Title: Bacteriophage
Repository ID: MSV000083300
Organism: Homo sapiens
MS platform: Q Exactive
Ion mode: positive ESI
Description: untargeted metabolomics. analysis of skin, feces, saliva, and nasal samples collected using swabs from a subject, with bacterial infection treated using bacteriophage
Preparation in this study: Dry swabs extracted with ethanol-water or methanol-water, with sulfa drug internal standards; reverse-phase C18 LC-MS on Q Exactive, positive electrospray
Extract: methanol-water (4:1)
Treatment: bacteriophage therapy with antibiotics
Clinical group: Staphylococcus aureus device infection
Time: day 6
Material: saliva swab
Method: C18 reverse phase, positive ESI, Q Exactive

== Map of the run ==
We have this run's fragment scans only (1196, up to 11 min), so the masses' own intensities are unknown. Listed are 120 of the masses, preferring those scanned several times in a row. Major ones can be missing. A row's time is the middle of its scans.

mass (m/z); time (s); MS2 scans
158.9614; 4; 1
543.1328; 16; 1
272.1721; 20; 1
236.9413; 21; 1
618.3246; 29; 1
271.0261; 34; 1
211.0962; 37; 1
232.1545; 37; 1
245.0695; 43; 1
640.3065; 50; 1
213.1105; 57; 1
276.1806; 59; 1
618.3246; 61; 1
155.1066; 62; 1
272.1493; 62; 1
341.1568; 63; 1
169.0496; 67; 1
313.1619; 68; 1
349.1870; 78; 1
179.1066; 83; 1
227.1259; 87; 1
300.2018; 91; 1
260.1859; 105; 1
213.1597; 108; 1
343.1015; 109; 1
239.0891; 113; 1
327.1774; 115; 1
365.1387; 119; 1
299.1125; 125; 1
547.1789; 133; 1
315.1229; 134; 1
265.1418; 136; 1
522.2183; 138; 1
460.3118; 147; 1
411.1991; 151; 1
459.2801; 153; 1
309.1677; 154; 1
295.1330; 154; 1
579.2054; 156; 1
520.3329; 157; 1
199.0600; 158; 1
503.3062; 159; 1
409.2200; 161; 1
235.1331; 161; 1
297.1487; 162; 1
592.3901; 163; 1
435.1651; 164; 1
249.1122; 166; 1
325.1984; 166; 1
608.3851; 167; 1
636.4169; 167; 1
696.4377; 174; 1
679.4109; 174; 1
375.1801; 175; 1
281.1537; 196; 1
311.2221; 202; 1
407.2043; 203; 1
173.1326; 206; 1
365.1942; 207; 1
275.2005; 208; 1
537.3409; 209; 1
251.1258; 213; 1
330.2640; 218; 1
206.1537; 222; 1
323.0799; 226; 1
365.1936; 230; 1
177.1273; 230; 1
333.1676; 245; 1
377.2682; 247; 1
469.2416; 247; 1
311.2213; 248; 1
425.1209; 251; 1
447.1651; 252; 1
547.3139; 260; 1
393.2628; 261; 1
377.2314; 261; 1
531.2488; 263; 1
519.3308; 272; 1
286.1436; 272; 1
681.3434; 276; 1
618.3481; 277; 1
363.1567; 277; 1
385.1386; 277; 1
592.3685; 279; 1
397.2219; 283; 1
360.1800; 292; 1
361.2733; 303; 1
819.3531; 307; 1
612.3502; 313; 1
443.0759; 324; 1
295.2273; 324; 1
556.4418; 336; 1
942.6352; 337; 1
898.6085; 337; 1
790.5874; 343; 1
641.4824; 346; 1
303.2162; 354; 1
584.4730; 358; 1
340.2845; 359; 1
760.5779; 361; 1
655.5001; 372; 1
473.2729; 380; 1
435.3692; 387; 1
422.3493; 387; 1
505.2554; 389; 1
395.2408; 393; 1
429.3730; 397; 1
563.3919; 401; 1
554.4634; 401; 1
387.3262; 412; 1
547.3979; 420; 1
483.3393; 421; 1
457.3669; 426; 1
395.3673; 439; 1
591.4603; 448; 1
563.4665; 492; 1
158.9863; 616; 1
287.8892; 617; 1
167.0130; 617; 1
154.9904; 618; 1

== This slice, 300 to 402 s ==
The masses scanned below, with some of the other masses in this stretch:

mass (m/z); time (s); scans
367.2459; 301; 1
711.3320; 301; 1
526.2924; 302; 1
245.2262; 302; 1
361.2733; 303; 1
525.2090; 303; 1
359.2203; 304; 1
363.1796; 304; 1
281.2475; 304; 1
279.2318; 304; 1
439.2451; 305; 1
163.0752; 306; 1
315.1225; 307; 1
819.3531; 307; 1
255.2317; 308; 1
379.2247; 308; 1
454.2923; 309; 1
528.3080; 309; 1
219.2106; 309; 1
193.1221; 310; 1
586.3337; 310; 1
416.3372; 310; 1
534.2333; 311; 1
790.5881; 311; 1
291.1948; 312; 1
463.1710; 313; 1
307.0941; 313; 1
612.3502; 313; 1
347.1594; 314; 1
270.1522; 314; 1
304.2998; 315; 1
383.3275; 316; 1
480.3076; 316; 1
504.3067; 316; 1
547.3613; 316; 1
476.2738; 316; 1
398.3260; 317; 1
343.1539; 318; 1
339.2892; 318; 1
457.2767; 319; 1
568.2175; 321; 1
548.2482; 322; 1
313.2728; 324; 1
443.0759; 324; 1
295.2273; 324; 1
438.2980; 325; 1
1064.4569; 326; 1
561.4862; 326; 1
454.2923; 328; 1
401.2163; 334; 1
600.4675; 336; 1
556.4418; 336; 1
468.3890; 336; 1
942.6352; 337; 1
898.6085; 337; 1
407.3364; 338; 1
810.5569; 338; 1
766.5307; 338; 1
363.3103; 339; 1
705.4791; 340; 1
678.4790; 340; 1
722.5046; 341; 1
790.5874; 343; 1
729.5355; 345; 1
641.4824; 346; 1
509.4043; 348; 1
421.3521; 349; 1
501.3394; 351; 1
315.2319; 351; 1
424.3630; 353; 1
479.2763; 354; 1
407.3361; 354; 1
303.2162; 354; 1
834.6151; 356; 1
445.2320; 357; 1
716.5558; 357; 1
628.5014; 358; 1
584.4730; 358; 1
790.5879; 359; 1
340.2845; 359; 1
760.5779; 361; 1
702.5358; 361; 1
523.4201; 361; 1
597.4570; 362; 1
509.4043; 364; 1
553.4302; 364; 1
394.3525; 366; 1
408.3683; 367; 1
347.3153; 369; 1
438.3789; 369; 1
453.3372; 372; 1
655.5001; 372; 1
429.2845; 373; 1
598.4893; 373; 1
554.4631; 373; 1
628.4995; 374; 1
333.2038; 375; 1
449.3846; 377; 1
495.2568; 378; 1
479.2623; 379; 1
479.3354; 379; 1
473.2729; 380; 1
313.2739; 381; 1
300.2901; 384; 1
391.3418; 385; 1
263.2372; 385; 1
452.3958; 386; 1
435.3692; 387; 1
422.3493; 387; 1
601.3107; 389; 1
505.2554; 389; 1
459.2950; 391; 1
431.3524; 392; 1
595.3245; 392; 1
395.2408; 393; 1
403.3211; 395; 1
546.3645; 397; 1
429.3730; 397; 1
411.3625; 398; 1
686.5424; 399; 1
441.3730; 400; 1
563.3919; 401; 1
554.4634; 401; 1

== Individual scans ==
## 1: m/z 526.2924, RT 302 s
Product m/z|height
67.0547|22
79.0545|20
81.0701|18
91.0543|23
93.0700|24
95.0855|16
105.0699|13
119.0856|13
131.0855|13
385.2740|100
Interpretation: [M+H]+ of LPE 22:6, C27H44NO7P (rule-based lipid annotation).
Peaks:
  67.0547 C5H7+
  79.0545 C6H7+
  81.0701 C6H9+
  91.0543 C7H7+
  93.0700 C7H9+
  95.0855 C7H11+
  105.0699 C8H9+
  119.0856 C9H11+
  131.0855 C10H11+
  385.2740 C25H37O3+

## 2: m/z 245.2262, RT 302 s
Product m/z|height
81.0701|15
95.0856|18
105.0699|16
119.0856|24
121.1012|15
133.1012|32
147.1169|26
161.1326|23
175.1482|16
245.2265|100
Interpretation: The ion is C18H29+. Confidence 1.00.
Peaks:
  81.0701 C6H9+
  95.0856 C7H11+
  105.0699 C8H9+
  119.0856 C9H11+
  121.1012 C9H13+
  133.1012 C10H13+
  147.1169 C11H15+ (C7H14 lost)
  161.1326 C12H17+ (C6H12 lost)
  175.1482 C13H19+ (C5H10 lost)
  245.2265 C18H29+ (precursor)

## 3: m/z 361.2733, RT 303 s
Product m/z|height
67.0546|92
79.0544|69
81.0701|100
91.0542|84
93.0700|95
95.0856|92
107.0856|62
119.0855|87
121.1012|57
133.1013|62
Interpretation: The ion is C23H37O3+. Confidence 1.00.
Peaks:
  67.0546 C5H7+
  79.0544 C6H7+
  81.0701 C6H9+
  91.0542 C7H7+
  93.0700 C7H9+
  95.0856 C7H11+
  107.0856 C8H11+
  119.0855 C9H11+
  121.1012 C9H13+
  133.1013 C10H13+

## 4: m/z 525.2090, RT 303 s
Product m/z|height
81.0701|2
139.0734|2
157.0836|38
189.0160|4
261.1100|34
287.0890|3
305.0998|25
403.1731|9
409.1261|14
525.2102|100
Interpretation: Ion C27H34NaO9+, likely [M+Na]+ of C27H34O9; structure open. Confidence 0.99. Likely class: Benzene and substituted derivatives.
Peaks:
  81.0701 C6H9+
  139.0734 C6H12NaO2+
  157.0836 C6H14NaO3+
  189.0160 C8H6NaO4+
  261.1100 C13H18NaO4+
  287.0890 C14H16NaO5+
  305.0998 C14H18NaO6+
  403.1731 C20H28NaO7+
  409.1261 C21H22NaO7+
  525.2102 C27H34NaO9+ (precursor)

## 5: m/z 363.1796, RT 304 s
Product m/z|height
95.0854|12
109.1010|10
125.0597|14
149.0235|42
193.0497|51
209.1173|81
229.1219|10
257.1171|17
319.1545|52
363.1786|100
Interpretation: The ion is C20H27O6+. Confidence 0.97.
Peaks:
  95.0854 C7H11+
  109.1010 C8H13+
  125.0597 C7H9O2+
  149.0235 C8H5O3+
  193.0497 C10H9O4+
  209.1173 C12H17O3+
  229.1219 C15H17O2+
  257.1171 C16H17O3+
  319.1545 C18H23O5+ (C2H4O lost)
  363.1786 C20H27O6+ (precursor)

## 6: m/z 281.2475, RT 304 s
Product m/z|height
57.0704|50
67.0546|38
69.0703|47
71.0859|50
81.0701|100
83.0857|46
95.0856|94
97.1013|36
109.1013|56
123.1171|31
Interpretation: The ion is C18H33O2+. Confidence 1.00.
Peaks:
  57.0704 C4H9+
  67.0546 C5H7+
  69.0703 C5H9+
  71.0859 C5H11+
  81.0701 C6H9+
  83.0857 C6H11+
  95.0856 C7H11+
  97.1013 C7H13+
  109.1013 C8H13+
  123.1171 C9H15+

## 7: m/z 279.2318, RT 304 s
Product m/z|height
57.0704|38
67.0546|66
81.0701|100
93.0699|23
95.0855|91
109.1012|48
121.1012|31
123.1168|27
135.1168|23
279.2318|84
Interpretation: The ion is C18H31O2+. Confidence 1.00. Likely class: Fatty Acyls.
Peaks:
  57.0704 C4H9+
  67.0546 C5H7+
  81.0701 C6H9+
  93.0699 C7H9+
  95.0855 C7H11+
  109.1012 C8H13+
  121.1012 C9H13+
  123.1168 C9H15+
  135.1168 C10H15+
  279.2318 C18H31O2+ (precursor)

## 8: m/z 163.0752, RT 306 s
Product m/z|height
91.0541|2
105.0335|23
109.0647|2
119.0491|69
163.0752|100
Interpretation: The ion is C10H11O2+. Confidence 1.00.
Peaks:
  105.0335 C7H5O+ (C3H6O lost)
  119.0491 C8H7O+ (C2H4O lost)
  163.0752 C10H11O2+ (precursor)

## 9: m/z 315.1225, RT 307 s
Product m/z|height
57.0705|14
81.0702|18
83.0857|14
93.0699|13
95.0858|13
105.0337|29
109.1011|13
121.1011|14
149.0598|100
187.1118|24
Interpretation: Tentative composition C18H19O5+. Confidence 0.84.
Peaks:
  57.0705 C4H9+
  81.0702 C6H9+
  83.0857 C6H11+
  93.0699 C7H9+
  95.0858 C7H11+
  105.0337 C7H5O+
  109.1011 C8H13+
  121.1011 C9H13+
  149.0598 C9H9O2+
  187.1118 C13H15O+

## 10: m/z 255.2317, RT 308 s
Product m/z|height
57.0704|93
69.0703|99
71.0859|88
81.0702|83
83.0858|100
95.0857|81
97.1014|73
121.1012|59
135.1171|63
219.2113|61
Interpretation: The ion is C16H31O2+. Confidence 1.00. Likely class: Fatty Acyls.
Peaks:
  57.0704 C4H9+
  69.0703 C5H9+
  71.0859 C5H11+
  81.0702 C6H9+
  83.0858 C6H11+
  95.0857 C7H11+
  97.1014 C7H13+
  121.1012 C9H13+
  135.1171 C10H15+
  219.2113 C16H27+ (2 H2O lost)

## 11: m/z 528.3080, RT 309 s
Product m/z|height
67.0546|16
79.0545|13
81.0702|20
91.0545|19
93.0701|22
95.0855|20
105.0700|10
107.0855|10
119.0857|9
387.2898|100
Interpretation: Fragments are those of a lysophosphatidylethanolamine. Mass fits LPE 22:5, C27H46NO7P, as [M+H]+.
Peaks:
  67.0546 C5H7+
  79.0545 C6H7+
  81.0702 C6H9+
  91.0545 C7H7+
  93.0701 C7H9+
  95.0855 C7H11+
  105.0700 C8H9+
  107.0855 C8H11+
  119.0857 C9H11+
  387.2898 C25H39O3+

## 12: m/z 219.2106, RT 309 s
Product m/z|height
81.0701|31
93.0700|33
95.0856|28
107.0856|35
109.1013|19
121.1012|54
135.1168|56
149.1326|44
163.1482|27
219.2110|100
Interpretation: The ion is C16H27+. Confidence 1.00.
Peaks:
  81.0701 C6H9+
  93.0700 C7H9+
  95.0856 C7H11+
  107.0856 C8H11+
  109.1013 C8H13+
  121.1012 C9H13+ (C7H14 lost)
  135.1168 C10H15+ (C6H12 lost)
  149.1326 C11H17+ (C5H10 lost)
  163.1482 C12H19+ (C4H8 lost)
  219.2110 C16H27+ (precursor)

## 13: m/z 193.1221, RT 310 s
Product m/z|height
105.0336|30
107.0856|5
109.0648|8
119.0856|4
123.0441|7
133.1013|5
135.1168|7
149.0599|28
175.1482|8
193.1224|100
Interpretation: The ion is C12H17O2+. Confidence 1.00.
Peaks:
  105.0336 C7H5O+ (C5H12O lost)
  107.0856 C8H11+ (C4H6O2 lost)
  109.0648 C7H9O+ (C5H8O lost)
  119.0856 C9H11+ (C3H6O2 lost)
  123.0441 C7H7O2+ (C5H10 lost)
  133.1013 C10H13+ (C2H4O2 lost)
  135.1168 C10H15+ (C2H2O2 lost)
  149.0599 C9H9O2+ (C3H8 lost)
  193.1224 C12H17O2+ (precursor)

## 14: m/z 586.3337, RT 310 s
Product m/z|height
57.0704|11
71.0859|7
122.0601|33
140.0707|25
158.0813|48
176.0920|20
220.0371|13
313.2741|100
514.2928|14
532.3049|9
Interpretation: Ion C26H53NO11P+, likely [M+H]+ of C26H52NO11P; structure open. Confidence 0.72.
Peaks:
  57.0704 C4H9+
  71.0859 C5H11+
  122.0601 C7H8NO+
  140.0707 C7H10NO2+
  158.0813 C7H12NO3+
  176.0920 C7H14NO4+
  220.0371 C7H11NO5P+
  313.2741 C19H37O3+
  514.2928 C26H45NO7P+
  532.3049 C26H47NO8P+ (3 H2O lost)

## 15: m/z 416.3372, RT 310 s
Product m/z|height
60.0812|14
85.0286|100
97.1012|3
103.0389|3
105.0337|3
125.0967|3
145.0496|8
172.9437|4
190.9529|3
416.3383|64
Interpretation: Lipid: CAR 16:0;O (C23H45NO5, [M+H]+).
Peaks:
  60.0812 C3H10N+
  85.0286 C4H5O2+
  145.0496 C6H9O4+
  416.3383 C23H46NO5+ (precursor)

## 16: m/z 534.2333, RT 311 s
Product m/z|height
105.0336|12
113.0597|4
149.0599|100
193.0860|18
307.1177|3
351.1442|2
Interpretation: Ion C27H36NO10+, likely [M+NH4]+ of C27H32O10; structure open. Confidence 0.97. Likely class: Benzene and substituted derivatives.
Chance of each structure for C27H32O10 [M+NH4]+:
  O=C(CCCC(=O)OCCOCCOC(=O)c1ccccc1)OCCOCCOC(=O)c1ccccc1 (in silico), p=0.20
  not listed, p=0.80
Peaks:
  105.0336 C7H5O+
  113.0597 C6H9O2+
  149.0599 C9H9O2+
  193.0860 C11H13O3+

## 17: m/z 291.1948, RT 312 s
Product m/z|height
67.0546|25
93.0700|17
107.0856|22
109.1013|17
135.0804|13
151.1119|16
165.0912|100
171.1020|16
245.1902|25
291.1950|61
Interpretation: The ion is C18H27O3+. Confidence 0.98.
Peaks:
  67.0546 C5H7+
  93.0700 C7H9+
  107.0856 C8H11+
  109.1013 C8H13+
  135.0804 C9H11O+
  151.1119 C10H15O+
  165.0912 C10H13O2+
  171.1020 C9H15O3+
  245.1902 C17H25O+ (CH2O2 lost)
  291.1950 C18H27O3+ (precursor)

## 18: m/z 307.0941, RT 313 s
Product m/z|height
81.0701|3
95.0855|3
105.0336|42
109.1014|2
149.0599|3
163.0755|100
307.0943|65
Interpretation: Ion C17H16NaO4+, likely [M+Na]+ of C17H16O4; structure open. Confidence 0.91.
Chance of each structure for C17H16O4 [M+Na]+:
  CC(COC(=O)c1ccccc1)OC(=O)c1ccccc1, p=0.47
  3-benzoyloxypropyl benzoate, O=C(OCCCOC(=O)c1ccccc1)c1ccccc1, p=0.14
  not listed, p=0.39
Peaks:
  105.0336 C7H5O+
  163.0755 C10H11O2+
  307.0943 C17H16NaO4+ (precursor)

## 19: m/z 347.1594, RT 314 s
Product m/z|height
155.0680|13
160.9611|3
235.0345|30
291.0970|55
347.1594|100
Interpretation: Ion C14H29NaO6P+, likely [M+Na]+ of C14H29O6P; structure open. Confidence 0.98.
Chance of each structure for C14H29O6P [M+Na]+:
  CCCCOC(=O)COP(=O)(OCCCC)OCCCC (in silico), p=0.17
  not listed, p=0.83
Peaks:
  155.0680 C6H12NaO3+
  160.9611 C2H3NaO5P+
  235.0345 C6H13NaO6P+
  291.0970 C10H21NaO6P+ (C4H8 lost)
  347.1594 C14H29NaO6P+ (precursor)

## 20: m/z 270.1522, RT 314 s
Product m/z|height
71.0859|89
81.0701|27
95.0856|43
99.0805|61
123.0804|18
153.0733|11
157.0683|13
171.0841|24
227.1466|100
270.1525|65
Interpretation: The ion is C14H24NO2S+. Confidence 0.99.
Peaks:
  71.0859 C5H11+
  81.0701 C6H9+
  95.0856 C7H11+
  99.0805 C6H11O+
  123.0804 C8H11O+
  153.0733 C9H13S+
  157.0683 C8H13OS+
  171.0841 C9H15OS+ (C5H9NO lost)
  227.1466 C13H23OS+ (HNCO lost)
  270.1525 C14H24NO2S+ (precursor)

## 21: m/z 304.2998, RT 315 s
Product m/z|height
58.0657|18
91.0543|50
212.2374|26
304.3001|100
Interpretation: Benzododecinium, CCCCCCCCCCCC[N+](C)(C)Cc1ccccc1 or a close isomer (C21H38N, [M]+). Confidence 0.97. Likely class: Benzene and substituted derivatives.
Peaks:
  58.0657 C3H8N+
  91.0543 C7H7+
  212.2374 C14H30N+ (C7H8 lost)
  304.3001 C21H38N+ (precursor)

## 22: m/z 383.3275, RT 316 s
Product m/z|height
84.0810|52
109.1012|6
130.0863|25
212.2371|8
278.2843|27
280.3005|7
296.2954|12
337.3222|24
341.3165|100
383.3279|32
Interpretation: Ion C22H43N2O3+, likely [M+H]+ of C22H42N2O3; structure open. Confidence 0.74. Likely class: Carboxylic acids and derivatives.
Chance of each structure for C22H42N2O3 [M+H]+:
  CCCCC=CCCCCCCCCNCCCCC(NC(C)=O)C(=O)O (in silico), p=0.15
  not listed, p=0.85
Peaks:
  84.0810 C5H10N+
  109.1012 C8H13+
  130.0863 C6H12NO2+
  212.2371 C14H30N+
  278.2843 C19H36N+
  280.3005 C19H38N+
  296.2954 C19H38NO+ (C3H5NO2 lost)
  337.3222 C21H41N2O+ (CH2O2 lost)
  341.3165 C20H41N2O2+ (C2H2O lost)
  383.3279 C22H43N2O3+ (precursor)

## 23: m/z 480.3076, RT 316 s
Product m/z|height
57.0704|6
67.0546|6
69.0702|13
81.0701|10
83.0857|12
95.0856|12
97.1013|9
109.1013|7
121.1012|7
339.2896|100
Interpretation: Level 3: LPE 18:1 | C23H46NO7P | [M+H]+.
Peaks:
  57.0704 C4H9+
  67.0546 C5H7+
  69.0702 C5H9+
  81.0701 C6H9+
  83.0857 C6H11+
  95.0856 C7H11+
  97.1013 C7H13+
  109.1013 C8H13+
  121.1012 C9H13+
  339.2896 C21H39O3+

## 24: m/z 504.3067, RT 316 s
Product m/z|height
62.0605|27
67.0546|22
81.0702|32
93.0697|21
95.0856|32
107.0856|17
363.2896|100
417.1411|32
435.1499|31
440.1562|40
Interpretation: [M+H]+ of LPE 20:3, C25H46NO7P (rule-based lipid annotation).
Peaks:
  62.0605 C2H8NO+
  67.0546 C5H7+
  81.0702 C6H9+
  93.0697 C7H9+
  95.0856 C7H11+
  107.0856 C8H11+
  363.2896 C23H39O3+

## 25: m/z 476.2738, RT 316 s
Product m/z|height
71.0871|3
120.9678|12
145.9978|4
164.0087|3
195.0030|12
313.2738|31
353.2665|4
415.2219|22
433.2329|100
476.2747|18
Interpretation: LPE 16:0, C21H44NO7P, [M+Na]+ (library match). Class: lysophosphatidylethanolamine.
Peaks:
  120.9678 C2H2O4P+
  145.9978 C2H6NNaO3P+
  164.0087 C2H8NNaO4P+
  195.0030 C3H9NaO6P+
  313.2738 C19H37O3+
  353.2665 C19H38NaO4+
  415.2219 C19H37NaO6P+ (C2H7NO lost)
  433.2329 C19H39NaO7P+ (C2H5N lost)
  476.2747 C21H44NNaO7P+ (precursor)

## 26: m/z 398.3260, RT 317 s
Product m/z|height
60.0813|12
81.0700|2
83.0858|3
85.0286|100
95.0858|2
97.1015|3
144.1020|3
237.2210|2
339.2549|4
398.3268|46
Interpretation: CAR 16:1, C23H43NO4, [M+H]+; acylcarnitine by its class-specific fragments.
Peaks:
  60.0813 C3H10N+
  85.0286 C4H5O2+
  398.3268 C23H44NO4+ (precursor)

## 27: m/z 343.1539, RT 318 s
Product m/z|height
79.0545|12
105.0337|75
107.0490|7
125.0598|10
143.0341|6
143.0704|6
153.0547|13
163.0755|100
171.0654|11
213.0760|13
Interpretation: The ion is C20H23O5+. Confidence 1.00. Likely class: Benzene and substituted derivatives.
Peaks:
  79.0545 C6H7+
  105.0337 C7H5O+
  107.0490 C7H7O+
  125.0598 C7H9O2+
  143.0341 C6H7O4+
  143.0704 C7H11O3+
  153.0547 C8H9O3+
  163.0755 C10H11O2+
  171.0654 C8H11O4+
  213.0760 C10H13O5+

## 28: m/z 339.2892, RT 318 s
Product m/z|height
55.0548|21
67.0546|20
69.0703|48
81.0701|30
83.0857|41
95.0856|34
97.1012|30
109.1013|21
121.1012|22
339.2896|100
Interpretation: The ion is C21H39O3+. Confidence 1.00. Likely class: Glycerolipids.
Peaks:
  55.0548 C4H7+
  67.0546 C5H7+
  69.0703 C5H9+
  81.0701 C6H9+
  83.0857 C6H11+
  95.0856 C7H11+
  97.1012 C7H13+
  109.1013 C8H13+
  121.1012 C9H13+
  339.2896 C21H39O3+ (precursor)

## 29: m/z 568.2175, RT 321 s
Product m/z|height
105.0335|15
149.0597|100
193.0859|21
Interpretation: Ion C30H34NO10+, likely [M+NH4]+ of C30H30O10; structure open. Confidence 0.99.
Chance of each structure for C30H30O10 [M+NH4]+:
  O=C(OCCOCCOC(=O)c1ccccc1C(=O)OCCOCCOC(=O)c1ccccc1)c1ccccc1 (in silico), p=0.19
  not listed, p=0.81
Peaks:
  105.0335 C7H5O+
  149.0597 C9H9O2+
  193.0859 C11H13O3+

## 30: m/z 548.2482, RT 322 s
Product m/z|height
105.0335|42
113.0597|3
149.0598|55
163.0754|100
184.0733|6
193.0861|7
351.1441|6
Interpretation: Ion C28H38NO10+, likely [M+NH4]+ of C28H34O10; structure open. Confidence 0.97. Likely class: Benzene and substituted derivatives.
Peaks:
  105.0335 C7H5O+
  149.0598 C9H9O2+
  163.0754 C10H11O2+
  193.0861 C11H13O3+
  351.1441 C18H23O7+

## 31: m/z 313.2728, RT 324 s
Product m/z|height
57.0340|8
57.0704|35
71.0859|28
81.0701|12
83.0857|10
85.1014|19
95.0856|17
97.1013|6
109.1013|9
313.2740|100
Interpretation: The ion is C19H37O3+. Confidence 1.00. Likely class: Glycerolipids. Possibly formed in the source.
Peaks:
  57.0340 C3H5O+
  57.0704 C4H9+
  71.0859 C5H11+
  81.0701 C6H9+
  83.0857 C6H11+
  85.1014 C6H13+
  95.0856 C7H11+
  97.1013 C7H13+
  109.1013 C8H13+
  313.2740 C19H37O3+ (precursor)

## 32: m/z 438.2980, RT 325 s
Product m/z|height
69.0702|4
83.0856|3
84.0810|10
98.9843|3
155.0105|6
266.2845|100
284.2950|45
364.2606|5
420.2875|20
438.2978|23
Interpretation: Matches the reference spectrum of LPE O-16:1: C21H44NO6P, ion [M+H]+. Class: ether lysophosphatidylethanolamine.
Peaks:
  83.0856 C6H11+
  84.0810 C5H10N+
  98.9843 H4O4P+
  155.0105 C3H8O5P+
  266.2845 C18H36N+
  284.2950 C18H38NO+
  364.2606 C18H39NO4P+ (C3H6O2 lost)
  420.2875 C21H43NO5P+ (H2O lost)
  438.2978 C21H45NO6P+ (precursor)

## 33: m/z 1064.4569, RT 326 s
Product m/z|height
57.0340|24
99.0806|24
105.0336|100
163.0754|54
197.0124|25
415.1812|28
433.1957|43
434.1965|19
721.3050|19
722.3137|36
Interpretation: By mass alone: 99.0806 C6H11O+, 57.0340 C3H5O+. No formula scored well. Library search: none.

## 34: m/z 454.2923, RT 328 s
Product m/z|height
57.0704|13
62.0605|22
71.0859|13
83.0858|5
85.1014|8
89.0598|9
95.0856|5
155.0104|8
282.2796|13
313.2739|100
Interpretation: lysophosphatidylethanolamine; LPE 16:0; C21H44NO7P; [M+H]+.
Peaks:
  57.0704 C4H9+
  62.0605 C2H8NO+
  71.0859 C5H11+
  83.0858 C6H11+
  85.1014 C6H13+
  89.0598 C4H9O2+
  95.0856 C7H11+
  155.0104 C3H8O5P+
  282.2796 C18H36NO+
  313.2739 C19H37O3+

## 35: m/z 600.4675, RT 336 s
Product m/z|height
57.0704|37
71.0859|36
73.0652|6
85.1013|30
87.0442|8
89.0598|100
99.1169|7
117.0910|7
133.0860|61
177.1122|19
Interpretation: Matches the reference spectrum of Polidocanol. Formula C30H62O10, ion [M+NH4]+, structure C(CCCC)CCCCCCCOCCOCCOCCOCCOCCOCCOCCOCCOCCO. The spectrum does not place double bonds or branches. (Organic oxygen compounds > Organooxygen compounds).
Peaks:
  57.0704 C4H9+
  71.0859 C5H11+
  73.0652 C4H9O+
  85.1013 C6H13+
  87.0442 C4H7O2+
  89.0598 C4H9O2+
  99.1169 C7H15+
  117.0910 C6H13O2+
  133.0860 C6H13O3+
  177.1122 C8H17O4+

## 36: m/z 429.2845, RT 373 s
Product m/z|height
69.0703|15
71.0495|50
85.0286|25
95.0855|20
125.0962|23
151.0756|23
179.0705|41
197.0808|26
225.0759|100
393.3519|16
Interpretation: By mass alone: 151.0756 C9H11O2+, 125.0962 C8H13O+, 95.0855 C7H11+, 85.0286 C4H5O2+, 71.0495 C4H7O+, 69.0703 C5H9+. No formula scored well. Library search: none.

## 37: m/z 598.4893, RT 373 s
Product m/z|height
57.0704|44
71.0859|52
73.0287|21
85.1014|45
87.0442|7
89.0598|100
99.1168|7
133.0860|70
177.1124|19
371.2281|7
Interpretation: Tentatively CCCCCCCCCCCCCCCOCCOCCOCCOCCOCCOCCOCCOCCO or a related isomer (C31H64O9, [M+NH4]+). Confidence 0.65. Likely class: Organooxygen compounds.
Peaks:
  57.0704 C4H9+
  71.0859 C5H11+
  73.0287 C3H5O2+
  85.1014 C6H13+
  87.0442 C4H7O2+
  99.1168 C7H15+
  371.2281 C16H35O9+

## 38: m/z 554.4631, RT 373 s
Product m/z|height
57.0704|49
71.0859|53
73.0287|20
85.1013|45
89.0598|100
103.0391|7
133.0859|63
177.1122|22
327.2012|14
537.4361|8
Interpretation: Tentatively CCCCCCCCCCCCCCCOCCOCCOCCOCCOCCOCCOCCO or a related isomer (C29H60O8, [M+NH4]+). Confidence 0.64. Likely class: Organooxygen compounds.
Peaks:
  57.0704 C4H9+
  71.0859 C5H11+
  73.0287 C3H5O2+
  85.1013 C6H13+
  103.0391 C4H7O3+
  327.2012 C14H31O8+
  537.4361 C29H61O8+ (NH3 lost)

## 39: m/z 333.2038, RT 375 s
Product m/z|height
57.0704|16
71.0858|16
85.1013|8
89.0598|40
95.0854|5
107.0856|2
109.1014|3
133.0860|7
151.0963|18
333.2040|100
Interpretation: Ion C18H30NaO4+, likely [M+Na]+ of C18H30O4; structure open. Confidence 0.73.
Peaks:
  57.0704 C4H9+
  71.0858 C5H11+
  85.1013 C6H13+
  95.0854 C7H11+
  107.0856 C8H11+
  109.1014 C8H13+
  151.0963 C6H15O4+
  333.2040 C18H30NaO4+ (precursor)

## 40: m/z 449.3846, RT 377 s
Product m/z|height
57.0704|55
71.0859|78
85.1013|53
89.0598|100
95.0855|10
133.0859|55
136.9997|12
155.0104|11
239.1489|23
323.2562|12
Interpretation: Tentatively CCCCCCCCCCCCCCCOCCOCCOCCOCCOCCO or a related isomer (C25H52O6, [M+H]+). Confidence 0.61. Likely class: Organooxygen compounds.
Peaks:
  57.0704 C4H9+
  71.0859 C5H11+
  85.1013 C6H13+
  95.0855 C7H11+
  239.1489 C10H23O6+

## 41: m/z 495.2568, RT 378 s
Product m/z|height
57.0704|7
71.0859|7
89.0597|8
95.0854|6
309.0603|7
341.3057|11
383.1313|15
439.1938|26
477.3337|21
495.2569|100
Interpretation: Ion C24H40NaO9+, likely [M+Na]+ of C24H40O9; structure open. Another ion of the same compound would help confirm this. Confidence 0.76.
Peaks:
  57.0704 C4H9+
  71.0859 C5H11+
  89.0597 C4H9O2+
  95.0854 C7H11+
  383.1313 C16H24NaO9+
  439.1938 C20H32NaO9+ (C4H8 lost)
  495.2569 C24H40NaO9+ (precursor)

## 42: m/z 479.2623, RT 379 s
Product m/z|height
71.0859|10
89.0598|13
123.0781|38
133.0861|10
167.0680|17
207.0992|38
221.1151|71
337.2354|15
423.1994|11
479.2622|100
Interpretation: Losses from the precursor: C4H8 to 423.1994. By mass alone: 133.0861 C6H13O3+, 89.0598 C4H9O2+, 71.0859 C5H11+. Possible markers: 89.0598 (polyethylene glycol unit). No formula scored well. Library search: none.

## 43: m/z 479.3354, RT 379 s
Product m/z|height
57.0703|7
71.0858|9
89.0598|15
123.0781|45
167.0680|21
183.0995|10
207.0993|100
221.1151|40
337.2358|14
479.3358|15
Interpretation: By mass alone: 89.0598 C4H9O2+, 71.0858 C5H11+, 57.0703 C4H9+. Possible markers: 89.0598 (polyethylene glycol unit). No formula scored well. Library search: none.

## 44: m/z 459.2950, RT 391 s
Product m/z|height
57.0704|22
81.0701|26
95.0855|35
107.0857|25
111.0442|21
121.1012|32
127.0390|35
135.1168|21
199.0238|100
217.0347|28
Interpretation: Ion C24H43O8+, likely [M+H]+ of C24H42O8; structure open. Confidence 0.89. Likely class: Carboxylic acids and derivatives.
Chance of each structure for C24H42O8 [M+H]+:
  tetrabutyl butane-1,2,3,4-tetracarboxylate, CCCCOC(=O)CC(C(=O)OCCCC)C(CC(=O)OCCCC)C(=O)OCCCC, p=0.05
  tetrakis(2-methylpropyl) butane-1,2,3,4-tetracarboxylate, CC(C)COC(=O)CC(C(=O)OCC(C)C)C(CC(=O)OCC(C)C)C(=O)OCC(C)C, p=0.05
  not listed, p=0.90
Peaks:
  57.0704 C4H9+
  81.0701 C6H9+
  95.0855 C7H11+
  107.0857 C8H11+
  111.0442 C6H7O2+
  121.1012 C9H13+
  127.0390 C6H7O3+
  135.1168 C10H15+
  199.0238 C8H7O6+
  217.0347 C8H9O7+

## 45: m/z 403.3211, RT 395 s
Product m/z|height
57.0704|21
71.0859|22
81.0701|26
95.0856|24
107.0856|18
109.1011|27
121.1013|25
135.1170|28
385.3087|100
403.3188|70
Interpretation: The ion is C26H43O3+. Confidence 1.00.
Chance of each structure for C26H44O4 [M+H-H2O]+:
  Obeticholic acid, CCC1C(O)C2C3CCC(C(C)CCC(=O)O)C3(C)CCC2C2(C)CCC(O)CC12, p=0.15
  not listed, p=0.85
Peaks:
  57.0704 C4H9+
  71.0859 C5H11+
  81.0701 C6H9+
  95.0856 C7H11+
  107.0856 C8H11+
  109.1011 C8H13+
  121.1013 C9H13+
  135.1170 C10H15+
  403.3188 C26H43O3+ (precursor)

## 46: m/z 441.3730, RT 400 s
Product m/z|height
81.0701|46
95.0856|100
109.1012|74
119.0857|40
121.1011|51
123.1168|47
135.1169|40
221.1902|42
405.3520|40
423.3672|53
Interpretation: Losses from the precursor: 2 H2O to 405.3520. By mass alone: 135.1169 C10H15+, 123.1168 C9H15+, 121.1011 C9H13+, 119.0857 C9H11+, 109.1012 C8H13+, 95.0856 C7H11+, 81.0701 C6H9+. No formula scored well. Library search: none.

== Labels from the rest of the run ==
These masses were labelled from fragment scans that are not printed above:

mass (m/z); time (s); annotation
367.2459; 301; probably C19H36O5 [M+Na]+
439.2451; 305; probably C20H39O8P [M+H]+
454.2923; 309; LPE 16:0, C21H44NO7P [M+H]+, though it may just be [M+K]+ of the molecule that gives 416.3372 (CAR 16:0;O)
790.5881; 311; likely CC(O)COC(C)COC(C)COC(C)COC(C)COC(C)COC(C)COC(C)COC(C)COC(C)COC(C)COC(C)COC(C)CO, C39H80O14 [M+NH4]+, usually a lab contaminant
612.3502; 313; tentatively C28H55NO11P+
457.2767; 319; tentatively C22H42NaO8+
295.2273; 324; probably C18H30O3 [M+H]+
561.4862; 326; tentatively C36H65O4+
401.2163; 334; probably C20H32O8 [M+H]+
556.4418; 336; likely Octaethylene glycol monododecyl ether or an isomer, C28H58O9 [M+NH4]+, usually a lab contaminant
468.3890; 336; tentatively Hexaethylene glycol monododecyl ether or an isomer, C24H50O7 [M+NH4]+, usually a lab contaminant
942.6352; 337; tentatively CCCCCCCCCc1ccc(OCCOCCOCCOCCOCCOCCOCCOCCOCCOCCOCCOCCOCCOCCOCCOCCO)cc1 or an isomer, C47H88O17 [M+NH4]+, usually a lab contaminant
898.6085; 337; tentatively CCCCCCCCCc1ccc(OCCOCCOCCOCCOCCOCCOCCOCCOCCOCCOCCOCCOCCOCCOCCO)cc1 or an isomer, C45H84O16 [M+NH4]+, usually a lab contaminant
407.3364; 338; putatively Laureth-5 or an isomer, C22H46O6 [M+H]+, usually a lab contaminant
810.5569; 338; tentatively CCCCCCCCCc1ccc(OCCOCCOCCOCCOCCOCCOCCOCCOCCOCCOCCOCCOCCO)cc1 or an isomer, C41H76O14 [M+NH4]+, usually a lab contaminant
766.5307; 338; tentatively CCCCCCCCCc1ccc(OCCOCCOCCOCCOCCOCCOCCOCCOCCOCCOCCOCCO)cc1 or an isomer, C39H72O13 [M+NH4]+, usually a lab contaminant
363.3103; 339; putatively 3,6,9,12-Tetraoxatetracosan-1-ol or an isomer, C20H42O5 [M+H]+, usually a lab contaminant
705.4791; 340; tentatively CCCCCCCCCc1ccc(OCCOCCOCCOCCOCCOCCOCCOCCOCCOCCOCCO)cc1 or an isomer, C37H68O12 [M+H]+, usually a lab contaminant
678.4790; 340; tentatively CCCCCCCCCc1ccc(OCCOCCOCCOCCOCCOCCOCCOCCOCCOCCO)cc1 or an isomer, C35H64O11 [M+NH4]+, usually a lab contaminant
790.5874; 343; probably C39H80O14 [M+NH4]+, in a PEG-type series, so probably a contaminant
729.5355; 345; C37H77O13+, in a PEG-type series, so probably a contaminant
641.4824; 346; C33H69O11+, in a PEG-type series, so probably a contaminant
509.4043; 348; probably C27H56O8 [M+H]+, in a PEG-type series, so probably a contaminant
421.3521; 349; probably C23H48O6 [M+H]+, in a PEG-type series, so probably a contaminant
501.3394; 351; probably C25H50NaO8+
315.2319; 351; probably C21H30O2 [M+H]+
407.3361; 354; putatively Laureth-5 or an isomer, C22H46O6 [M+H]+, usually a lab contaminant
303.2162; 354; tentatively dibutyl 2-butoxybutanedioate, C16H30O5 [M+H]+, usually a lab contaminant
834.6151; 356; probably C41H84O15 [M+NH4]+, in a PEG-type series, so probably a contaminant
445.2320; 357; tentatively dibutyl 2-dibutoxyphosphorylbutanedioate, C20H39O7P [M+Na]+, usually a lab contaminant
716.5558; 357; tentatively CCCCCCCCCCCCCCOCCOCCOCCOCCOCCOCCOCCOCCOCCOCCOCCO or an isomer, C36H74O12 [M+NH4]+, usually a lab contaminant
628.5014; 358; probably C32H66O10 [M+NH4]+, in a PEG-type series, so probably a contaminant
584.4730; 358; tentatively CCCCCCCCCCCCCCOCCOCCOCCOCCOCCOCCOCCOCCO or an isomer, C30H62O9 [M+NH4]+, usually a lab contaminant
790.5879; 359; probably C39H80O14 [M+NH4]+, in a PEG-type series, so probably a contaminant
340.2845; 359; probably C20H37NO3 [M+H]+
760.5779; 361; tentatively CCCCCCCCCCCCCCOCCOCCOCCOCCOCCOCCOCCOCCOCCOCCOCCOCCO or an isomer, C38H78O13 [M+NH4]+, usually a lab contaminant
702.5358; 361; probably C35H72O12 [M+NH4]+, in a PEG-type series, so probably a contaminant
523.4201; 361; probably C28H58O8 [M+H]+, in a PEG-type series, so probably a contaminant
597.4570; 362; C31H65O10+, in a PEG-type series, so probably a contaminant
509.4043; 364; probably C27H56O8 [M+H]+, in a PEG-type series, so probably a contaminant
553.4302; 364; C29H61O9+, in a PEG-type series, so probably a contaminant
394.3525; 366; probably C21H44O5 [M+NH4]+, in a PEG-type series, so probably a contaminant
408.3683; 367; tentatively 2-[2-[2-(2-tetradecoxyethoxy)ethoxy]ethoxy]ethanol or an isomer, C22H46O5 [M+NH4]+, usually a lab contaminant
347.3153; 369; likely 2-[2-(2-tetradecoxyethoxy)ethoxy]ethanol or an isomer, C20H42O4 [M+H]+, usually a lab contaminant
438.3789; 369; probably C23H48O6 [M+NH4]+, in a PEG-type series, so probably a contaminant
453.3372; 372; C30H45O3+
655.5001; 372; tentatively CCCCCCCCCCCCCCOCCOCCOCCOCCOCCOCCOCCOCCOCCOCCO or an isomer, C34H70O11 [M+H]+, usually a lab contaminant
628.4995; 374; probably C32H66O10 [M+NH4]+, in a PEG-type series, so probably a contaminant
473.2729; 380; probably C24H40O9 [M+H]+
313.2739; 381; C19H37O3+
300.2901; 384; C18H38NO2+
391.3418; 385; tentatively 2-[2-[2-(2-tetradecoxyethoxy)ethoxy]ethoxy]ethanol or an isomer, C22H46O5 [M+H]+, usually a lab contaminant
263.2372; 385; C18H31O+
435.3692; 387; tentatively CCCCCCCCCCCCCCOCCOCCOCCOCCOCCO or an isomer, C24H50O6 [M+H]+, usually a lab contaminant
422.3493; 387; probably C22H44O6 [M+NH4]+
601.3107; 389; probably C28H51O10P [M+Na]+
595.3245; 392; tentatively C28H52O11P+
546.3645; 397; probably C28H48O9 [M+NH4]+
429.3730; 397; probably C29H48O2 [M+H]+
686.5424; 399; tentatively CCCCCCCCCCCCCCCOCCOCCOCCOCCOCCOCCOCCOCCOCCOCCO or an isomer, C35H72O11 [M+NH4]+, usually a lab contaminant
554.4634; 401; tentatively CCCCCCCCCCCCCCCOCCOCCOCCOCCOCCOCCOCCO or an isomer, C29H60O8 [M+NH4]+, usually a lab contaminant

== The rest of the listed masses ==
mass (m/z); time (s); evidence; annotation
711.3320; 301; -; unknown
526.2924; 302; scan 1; LPE 22:6, C27H44NO7P [M+H]+
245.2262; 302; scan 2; C18H29+
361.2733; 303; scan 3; C23H37O3+
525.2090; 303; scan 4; probably C27H34O9 [M+Na]+
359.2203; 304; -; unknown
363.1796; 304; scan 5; C20H27O6+
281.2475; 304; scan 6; C18H33O2+
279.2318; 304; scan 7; C18H31O2+
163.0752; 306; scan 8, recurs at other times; C10H11O2+ (perhaps background, or a peak's tail)
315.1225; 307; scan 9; tentatively C18H19O5+
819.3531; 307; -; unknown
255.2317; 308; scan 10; C16H31O2+
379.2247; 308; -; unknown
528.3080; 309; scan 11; LPE 22:5, C27H46NO7P [M+H]+
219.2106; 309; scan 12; C16H27+
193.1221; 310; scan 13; C12H17O2+
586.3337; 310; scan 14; probably C26H52NO11P [M+H]+
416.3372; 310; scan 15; CAR 16:0;O, C23H45NO5 [M+H]+
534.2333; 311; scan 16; probably C27H32O10 [M+NH4]+
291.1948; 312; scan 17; C18H27O3+
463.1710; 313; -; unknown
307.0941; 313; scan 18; probably C17H16O4 [M+Na]+
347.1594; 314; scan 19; probably C14H29O6P [M+Na]+
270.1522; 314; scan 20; C14H24NO2S+
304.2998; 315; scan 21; Benzododecinium or an isomer, C21H38N [M]+, usually a lab contaminant
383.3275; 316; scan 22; probably C22H42N2O3 [M+H]+
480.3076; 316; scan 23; LPE 18:1, C23H46NO7P [M+H]+
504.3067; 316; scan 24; LPE 20:3, C25H46NO7P [M+H]+
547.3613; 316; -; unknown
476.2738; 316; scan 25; putatively LPE 16:0, C21H44NO7P [M+Na]+
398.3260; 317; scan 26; CAR 16:1, C23H43NO4 [M+H]+
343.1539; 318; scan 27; C20H23O5+
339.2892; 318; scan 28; C21H39O3+
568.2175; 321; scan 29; probably C30H30O10 [M+NH4]+
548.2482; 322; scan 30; probably C28H34O10 [M+NH4]+
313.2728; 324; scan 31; C19H37O3+
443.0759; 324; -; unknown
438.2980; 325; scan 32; putatively LPE O-16:1, C21H44NO6P [M+H]+
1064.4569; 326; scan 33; unknown
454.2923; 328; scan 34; LPE 16:0, C21H44NO7P [M+H]+
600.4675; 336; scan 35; putatively Polidocanol or an isomer, C30H62O10 [M+NH4]+, usually a lab contaminant
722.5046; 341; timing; probably [M+NH4]+ of the molecule that gives 705.4791 (C37H68O12), usually a lab contaminant
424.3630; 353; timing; probably [M+NH4]+ of the molecule that gives 407.3361 (putatively Laureth-5 or an isomer), usually a lab contaminant
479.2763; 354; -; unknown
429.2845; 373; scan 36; unknown
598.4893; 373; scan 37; tentatively CCCCCCCCCCCCCCCOCCOCCOCCOCCOCCOCCOCCOCCO or an isomer, C31H64O9 [M+NH4]+, usually a lab contaminant
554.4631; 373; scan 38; tentatively CCCCCCCCCCCCCCCOCCOCCOCCOCCOCCOCCOCCO or an isomer, C29H60O8 [M+NH4]+, usually a lab contaminant
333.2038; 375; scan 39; probably C18H30O4 [M+Na]+
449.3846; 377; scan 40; tentatively CCCCCCCCCCCCCCCOCCOCCOCCOCCOCCO or an isomer, C25H52O6 [M+H]+, usually a lab contaminant
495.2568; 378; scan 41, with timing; probably [M+Na]+ of the molecule that gives 473.2729 (C24H40O9)
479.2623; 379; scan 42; unknown
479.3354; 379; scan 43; unknown
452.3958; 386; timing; probably [M+NH4]+ of the molecule that gives 435.3692 (tentatively CCCCCCCCCCCCCCOCCOCCOCCOCCOCCO or an isomer), usually a lab contaminant
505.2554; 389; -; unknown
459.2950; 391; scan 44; probably C24H42O8 [M+H]+
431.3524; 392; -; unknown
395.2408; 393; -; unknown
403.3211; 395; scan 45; C26H43O3+
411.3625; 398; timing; probably [M+H-H2O]+ of the molecule that gives 429.3730 (C29H48O2)
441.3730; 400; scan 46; unknown
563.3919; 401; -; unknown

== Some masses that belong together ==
- At 340 s, 2 masses probably come from one molecule, tentatively CCCCCCCCCc1ccc(OCCOCCOCCOCCOCCOCCOCCOCCOCCOCCOCCO)cc1 or an isomer (C37H68O12), usually a lab contaminant: 705.4791 [M+H]+ and 722.5046 [M+NH4]+.
- At 354 s, 2 masses probably come from one molecule, putatively Laureth-5 or an isomer (C22H46O6), usually a lab contaminant: 407.3361 [M+H]+ and 424.3630 [M+NH4]+.
- At 380 s, 2 masses probably come from one molecule, C24H40O9: 473.2729 [M+H]+ and 495.2568 [M+Na]+.
- At 387 s, 2 masses probably come from one molecule, tentatively CCCCCCCCCCCCCCOCCOCCOCCOCCOCCO or an isomer (C24H50O6), usually a lab contaminant: 435.3692 [M+H]+ and 452.3958 [M+NH4]+.
- At 397 s, 2 masses probably come from one molecule, C29H48O2: 429.3730 [M+H]+ and 411.3625 [M+H-H2O]+.